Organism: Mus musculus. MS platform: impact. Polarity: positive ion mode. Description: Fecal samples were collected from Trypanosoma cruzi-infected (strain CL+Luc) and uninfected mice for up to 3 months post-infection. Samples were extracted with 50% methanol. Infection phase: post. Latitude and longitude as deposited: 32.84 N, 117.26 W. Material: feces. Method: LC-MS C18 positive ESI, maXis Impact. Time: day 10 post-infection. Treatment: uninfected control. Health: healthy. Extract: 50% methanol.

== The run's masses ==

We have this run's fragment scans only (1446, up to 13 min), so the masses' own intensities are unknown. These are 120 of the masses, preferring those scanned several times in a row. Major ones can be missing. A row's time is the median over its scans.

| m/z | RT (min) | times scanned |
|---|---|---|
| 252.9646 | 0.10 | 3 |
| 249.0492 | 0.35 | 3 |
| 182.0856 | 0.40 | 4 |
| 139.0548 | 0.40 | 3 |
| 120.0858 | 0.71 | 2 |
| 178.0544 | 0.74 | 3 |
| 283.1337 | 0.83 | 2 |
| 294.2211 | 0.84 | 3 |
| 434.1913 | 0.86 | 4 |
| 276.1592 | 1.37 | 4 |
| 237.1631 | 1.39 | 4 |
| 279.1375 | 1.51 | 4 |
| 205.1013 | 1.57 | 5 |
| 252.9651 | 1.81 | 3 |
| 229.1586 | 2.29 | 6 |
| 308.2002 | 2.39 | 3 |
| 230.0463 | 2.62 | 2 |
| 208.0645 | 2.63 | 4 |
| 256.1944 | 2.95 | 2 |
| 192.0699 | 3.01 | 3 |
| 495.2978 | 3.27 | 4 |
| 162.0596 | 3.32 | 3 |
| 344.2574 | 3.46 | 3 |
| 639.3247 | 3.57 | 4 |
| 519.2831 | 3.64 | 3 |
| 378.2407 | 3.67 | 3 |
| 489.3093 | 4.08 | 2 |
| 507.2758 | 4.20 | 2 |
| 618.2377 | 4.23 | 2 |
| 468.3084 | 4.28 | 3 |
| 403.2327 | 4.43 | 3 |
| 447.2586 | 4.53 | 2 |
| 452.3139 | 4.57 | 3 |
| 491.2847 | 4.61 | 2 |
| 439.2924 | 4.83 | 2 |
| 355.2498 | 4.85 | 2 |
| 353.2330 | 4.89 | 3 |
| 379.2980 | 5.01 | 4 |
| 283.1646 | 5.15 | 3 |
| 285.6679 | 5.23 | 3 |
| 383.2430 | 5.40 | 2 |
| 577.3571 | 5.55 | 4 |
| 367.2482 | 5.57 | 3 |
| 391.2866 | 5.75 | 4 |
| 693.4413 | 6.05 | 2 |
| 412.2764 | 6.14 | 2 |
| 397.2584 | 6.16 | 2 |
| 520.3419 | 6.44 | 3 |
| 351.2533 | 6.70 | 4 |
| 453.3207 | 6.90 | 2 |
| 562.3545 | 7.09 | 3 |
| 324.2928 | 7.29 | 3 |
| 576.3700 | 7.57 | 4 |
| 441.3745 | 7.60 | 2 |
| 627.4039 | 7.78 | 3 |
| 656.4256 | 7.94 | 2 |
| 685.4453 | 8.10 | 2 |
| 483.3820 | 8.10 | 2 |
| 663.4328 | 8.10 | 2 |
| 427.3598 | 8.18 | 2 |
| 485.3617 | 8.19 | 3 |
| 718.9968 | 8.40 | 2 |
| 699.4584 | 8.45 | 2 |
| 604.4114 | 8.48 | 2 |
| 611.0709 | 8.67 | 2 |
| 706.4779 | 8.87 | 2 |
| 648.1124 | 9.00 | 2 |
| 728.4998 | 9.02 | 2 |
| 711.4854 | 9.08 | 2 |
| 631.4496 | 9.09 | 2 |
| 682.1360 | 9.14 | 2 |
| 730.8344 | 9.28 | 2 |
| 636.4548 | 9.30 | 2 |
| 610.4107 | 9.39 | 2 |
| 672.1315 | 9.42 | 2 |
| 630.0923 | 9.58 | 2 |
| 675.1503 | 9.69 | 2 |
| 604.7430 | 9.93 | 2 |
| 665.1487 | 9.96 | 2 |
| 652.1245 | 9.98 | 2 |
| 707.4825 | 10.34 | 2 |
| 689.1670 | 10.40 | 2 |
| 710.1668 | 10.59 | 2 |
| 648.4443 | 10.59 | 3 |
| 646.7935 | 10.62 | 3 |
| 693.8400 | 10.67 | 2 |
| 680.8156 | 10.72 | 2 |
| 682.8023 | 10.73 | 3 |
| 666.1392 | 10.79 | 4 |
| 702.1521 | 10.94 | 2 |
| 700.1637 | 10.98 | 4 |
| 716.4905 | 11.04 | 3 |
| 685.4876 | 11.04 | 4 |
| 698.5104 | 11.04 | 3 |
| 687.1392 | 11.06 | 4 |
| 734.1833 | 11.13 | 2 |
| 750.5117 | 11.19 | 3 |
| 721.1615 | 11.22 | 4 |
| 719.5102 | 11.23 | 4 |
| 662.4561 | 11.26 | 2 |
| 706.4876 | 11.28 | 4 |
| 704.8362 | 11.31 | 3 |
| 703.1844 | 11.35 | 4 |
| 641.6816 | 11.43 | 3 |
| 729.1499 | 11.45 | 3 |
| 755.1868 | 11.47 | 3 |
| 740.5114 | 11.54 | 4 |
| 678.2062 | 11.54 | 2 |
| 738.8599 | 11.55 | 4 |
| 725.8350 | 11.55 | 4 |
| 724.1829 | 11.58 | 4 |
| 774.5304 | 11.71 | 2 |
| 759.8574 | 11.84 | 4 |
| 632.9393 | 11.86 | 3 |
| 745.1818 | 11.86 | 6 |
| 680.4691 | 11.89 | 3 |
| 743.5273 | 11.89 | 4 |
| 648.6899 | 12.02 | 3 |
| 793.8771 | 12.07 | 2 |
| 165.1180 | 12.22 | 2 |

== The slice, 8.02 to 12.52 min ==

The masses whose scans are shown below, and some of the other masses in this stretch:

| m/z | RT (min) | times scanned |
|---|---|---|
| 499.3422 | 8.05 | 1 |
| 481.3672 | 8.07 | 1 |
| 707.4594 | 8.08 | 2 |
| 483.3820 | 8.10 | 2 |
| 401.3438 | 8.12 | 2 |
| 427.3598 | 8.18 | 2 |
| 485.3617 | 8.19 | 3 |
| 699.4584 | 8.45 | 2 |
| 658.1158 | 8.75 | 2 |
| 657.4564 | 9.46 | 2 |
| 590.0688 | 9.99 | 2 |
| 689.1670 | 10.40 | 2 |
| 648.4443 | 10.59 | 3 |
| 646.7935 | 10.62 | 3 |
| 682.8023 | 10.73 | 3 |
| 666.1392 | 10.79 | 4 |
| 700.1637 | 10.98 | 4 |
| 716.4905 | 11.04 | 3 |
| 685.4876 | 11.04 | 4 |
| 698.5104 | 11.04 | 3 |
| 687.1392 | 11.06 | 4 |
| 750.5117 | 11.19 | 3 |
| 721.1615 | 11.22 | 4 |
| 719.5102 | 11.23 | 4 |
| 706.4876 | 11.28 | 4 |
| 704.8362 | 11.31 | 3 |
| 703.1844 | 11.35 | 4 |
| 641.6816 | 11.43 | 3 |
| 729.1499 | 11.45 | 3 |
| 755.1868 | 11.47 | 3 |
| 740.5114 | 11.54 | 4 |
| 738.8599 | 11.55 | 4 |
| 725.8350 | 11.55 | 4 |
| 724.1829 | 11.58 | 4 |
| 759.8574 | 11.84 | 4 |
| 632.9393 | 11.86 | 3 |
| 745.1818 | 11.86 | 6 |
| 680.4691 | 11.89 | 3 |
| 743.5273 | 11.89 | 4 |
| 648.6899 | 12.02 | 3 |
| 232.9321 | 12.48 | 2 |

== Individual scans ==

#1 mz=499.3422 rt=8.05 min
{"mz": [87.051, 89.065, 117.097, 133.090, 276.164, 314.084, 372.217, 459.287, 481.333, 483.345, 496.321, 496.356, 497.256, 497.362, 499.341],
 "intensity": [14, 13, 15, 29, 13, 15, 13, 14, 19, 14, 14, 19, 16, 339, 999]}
Ion formula probably C29H48NaO5+. A better scan would help confirm this.

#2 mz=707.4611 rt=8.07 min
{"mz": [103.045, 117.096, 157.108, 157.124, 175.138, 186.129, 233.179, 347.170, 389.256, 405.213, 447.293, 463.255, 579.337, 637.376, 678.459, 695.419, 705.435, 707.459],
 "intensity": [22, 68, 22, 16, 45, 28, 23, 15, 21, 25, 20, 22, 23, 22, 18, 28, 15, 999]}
Ion formula probably C34H68NaO13+. A better scan would help confirm this.

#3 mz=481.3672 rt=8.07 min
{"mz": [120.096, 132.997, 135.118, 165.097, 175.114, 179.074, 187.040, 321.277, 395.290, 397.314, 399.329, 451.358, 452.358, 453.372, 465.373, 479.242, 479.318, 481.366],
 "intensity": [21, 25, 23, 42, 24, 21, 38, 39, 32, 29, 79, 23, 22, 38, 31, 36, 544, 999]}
Ion formula probably C30H50NaO3+. Another ion of the same compound would help confirm this.

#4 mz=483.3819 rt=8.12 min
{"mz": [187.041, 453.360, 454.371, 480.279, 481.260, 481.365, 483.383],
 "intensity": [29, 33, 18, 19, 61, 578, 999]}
Ion formula probably C30H52NaO3+. A better scan would help confirm this.

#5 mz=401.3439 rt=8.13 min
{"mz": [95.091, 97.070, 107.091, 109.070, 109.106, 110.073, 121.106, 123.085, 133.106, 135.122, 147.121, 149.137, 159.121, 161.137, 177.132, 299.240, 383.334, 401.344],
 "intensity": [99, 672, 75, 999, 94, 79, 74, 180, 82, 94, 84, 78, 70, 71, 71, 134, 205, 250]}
Ion C27H45O2+, likely [M+H]+ of C27H44O2; structure open. Much of the strong signal is not assigned to this ion.

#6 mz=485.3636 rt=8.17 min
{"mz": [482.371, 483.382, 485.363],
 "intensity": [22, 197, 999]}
Composition C29H50NaO4+; not identified further. Another ion of the same compound would help confirm this.

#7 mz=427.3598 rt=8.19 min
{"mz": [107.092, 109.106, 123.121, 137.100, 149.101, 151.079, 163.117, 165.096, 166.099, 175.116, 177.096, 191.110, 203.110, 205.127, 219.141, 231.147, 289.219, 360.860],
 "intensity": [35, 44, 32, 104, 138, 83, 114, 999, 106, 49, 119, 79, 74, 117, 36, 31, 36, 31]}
Ion formula probably C29H47O2+. A better scan would help confirm this. Much of the strong signal is not assigned to this ion.

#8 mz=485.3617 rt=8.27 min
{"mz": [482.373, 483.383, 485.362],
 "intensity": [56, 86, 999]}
Composition C29H50NaO4+; not identified further. Another ion of the same compound would help confirm this.

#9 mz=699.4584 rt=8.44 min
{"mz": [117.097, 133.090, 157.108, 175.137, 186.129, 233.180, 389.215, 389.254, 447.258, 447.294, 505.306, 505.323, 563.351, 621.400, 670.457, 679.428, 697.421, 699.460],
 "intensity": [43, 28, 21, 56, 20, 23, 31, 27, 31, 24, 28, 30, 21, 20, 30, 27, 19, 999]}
Formula: undetermined. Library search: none.

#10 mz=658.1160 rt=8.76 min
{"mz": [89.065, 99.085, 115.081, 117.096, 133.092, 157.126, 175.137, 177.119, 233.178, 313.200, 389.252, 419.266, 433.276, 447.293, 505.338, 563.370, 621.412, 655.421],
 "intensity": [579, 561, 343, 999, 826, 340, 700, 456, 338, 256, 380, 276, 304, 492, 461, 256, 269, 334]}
Formula: undetermined. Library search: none.

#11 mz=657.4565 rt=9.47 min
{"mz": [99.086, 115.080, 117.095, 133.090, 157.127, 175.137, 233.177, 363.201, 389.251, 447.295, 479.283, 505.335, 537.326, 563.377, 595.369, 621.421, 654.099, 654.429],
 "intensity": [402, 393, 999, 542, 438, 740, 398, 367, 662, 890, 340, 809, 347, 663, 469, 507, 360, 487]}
Ion formula probably C34H66NaO10+. This spectrum alone may not be enough to confirm it. Much of the strong signal is not assigned to this ion.

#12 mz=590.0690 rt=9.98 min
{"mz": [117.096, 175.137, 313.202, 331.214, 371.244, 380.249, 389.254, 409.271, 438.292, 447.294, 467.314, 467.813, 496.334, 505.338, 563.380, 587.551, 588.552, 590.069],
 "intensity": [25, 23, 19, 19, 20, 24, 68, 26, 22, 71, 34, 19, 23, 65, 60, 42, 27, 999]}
Reads as inorganic or metal-containing ion. A better scan would help confirm this. Estimated probability 0.77.

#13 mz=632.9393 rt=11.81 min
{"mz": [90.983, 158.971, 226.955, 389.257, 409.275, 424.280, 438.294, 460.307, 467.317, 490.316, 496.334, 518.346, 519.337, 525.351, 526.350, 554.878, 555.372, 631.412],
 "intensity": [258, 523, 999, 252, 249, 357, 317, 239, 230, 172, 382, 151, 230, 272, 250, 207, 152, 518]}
Reads as inorganic or metal-containing ion. A better scan would help confirm this. Estimated probability 0.72.

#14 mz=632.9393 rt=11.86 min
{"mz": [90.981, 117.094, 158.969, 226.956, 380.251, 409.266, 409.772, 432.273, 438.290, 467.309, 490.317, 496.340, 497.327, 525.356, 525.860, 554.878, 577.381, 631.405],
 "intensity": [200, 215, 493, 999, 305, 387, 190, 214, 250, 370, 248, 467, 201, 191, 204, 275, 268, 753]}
Reads as inorganic or metal-containing ion. A better scan would help confirm this. Estimated probability 0.76.

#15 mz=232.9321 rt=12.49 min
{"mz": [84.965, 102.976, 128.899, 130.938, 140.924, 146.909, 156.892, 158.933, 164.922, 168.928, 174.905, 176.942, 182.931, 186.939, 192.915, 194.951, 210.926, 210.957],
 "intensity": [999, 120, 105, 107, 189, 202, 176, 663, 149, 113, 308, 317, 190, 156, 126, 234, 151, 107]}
Reads as inorganic or metal-containing ion. Estimated probability 0.80.

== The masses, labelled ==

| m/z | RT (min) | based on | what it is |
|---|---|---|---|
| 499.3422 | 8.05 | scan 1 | tentatively C29H48NaO5+ |
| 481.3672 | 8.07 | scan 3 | tentatively C30H50NaO3+ |
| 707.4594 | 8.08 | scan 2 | tentatively C34H68NaO13+, in a PEG-type series, so probably a contaminant |
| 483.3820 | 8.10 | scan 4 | tentatively C30H52NaO3+ |
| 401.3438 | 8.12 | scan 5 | probably C27H44O2 [M+H]+ (the spectrum may be mixed) |
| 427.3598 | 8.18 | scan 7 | tentatively C29H47O2+ (the spectrum may be mixed) |
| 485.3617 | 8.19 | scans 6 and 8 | probably C29H50NaO4+ |
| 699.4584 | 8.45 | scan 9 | no label |
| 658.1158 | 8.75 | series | probably a PEG-type polymer or detergent, one of a series 44.026 Da apart in neutral mass |
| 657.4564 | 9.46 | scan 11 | tentatively C34H66NaO10+ (the spectrum may be mixed), in a PEG-type series, so probably a contaminant |
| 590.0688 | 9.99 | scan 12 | probably an inorganic or metal-containing ion |
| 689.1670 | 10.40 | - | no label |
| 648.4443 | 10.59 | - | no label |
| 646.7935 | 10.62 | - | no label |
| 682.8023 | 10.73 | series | probably a PEG-type polymer or detergent, one of a series 44.026 Da apart in neutral mass |
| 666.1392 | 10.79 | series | probably a PEG-type polymer or detergent, one of a series 44.026 Da apart in neutral mass |
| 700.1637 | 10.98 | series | probably a PEG-type polymer or detergent, one of a series 44.026 Da apart in neutral mass |
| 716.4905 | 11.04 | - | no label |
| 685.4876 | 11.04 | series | probably a PEG-type polymer or detergent, one of a series 44.026 Da apart in neutral mass |
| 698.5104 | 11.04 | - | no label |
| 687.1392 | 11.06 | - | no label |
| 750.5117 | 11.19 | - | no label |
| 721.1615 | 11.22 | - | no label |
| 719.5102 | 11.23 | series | probably a PEG-type polymer or detergent, one of a series 44.026 Da apart in neutral mass |
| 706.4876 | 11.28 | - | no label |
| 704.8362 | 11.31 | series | probably a PEG-type polymer or detergent, one of a series 44.026 Da apart in neutral mass |
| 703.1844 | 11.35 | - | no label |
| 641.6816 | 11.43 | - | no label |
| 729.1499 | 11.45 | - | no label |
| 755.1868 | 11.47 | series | probably a PEG-type polymer or detergent, one of a series 44.026 Da apart in neutral mass |
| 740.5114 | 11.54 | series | probably a PEG-type polymer or detergent, one of a series 44.026 Da apart in neutral mass |
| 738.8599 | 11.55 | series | probably a PEG-type polymer or detergent, one of a series 44.026 Da apart in neutral mass |
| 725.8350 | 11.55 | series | probably a PEG-type polymer or detergent, one of a series 44.026 Da apart in neutral mass |
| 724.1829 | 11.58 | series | probably a PEG-type polymer or detergent, one of a series 44.026 Da apart in neutral mass |
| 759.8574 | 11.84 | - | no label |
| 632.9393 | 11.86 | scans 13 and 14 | probably an inorganic or metal-containing ion |
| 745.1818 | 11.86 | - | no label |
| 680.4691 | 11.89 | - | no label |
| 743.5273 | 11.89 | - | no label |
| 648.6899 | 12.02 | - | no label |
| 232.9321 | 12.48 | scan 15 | probably an inorganic or metal-containing ion |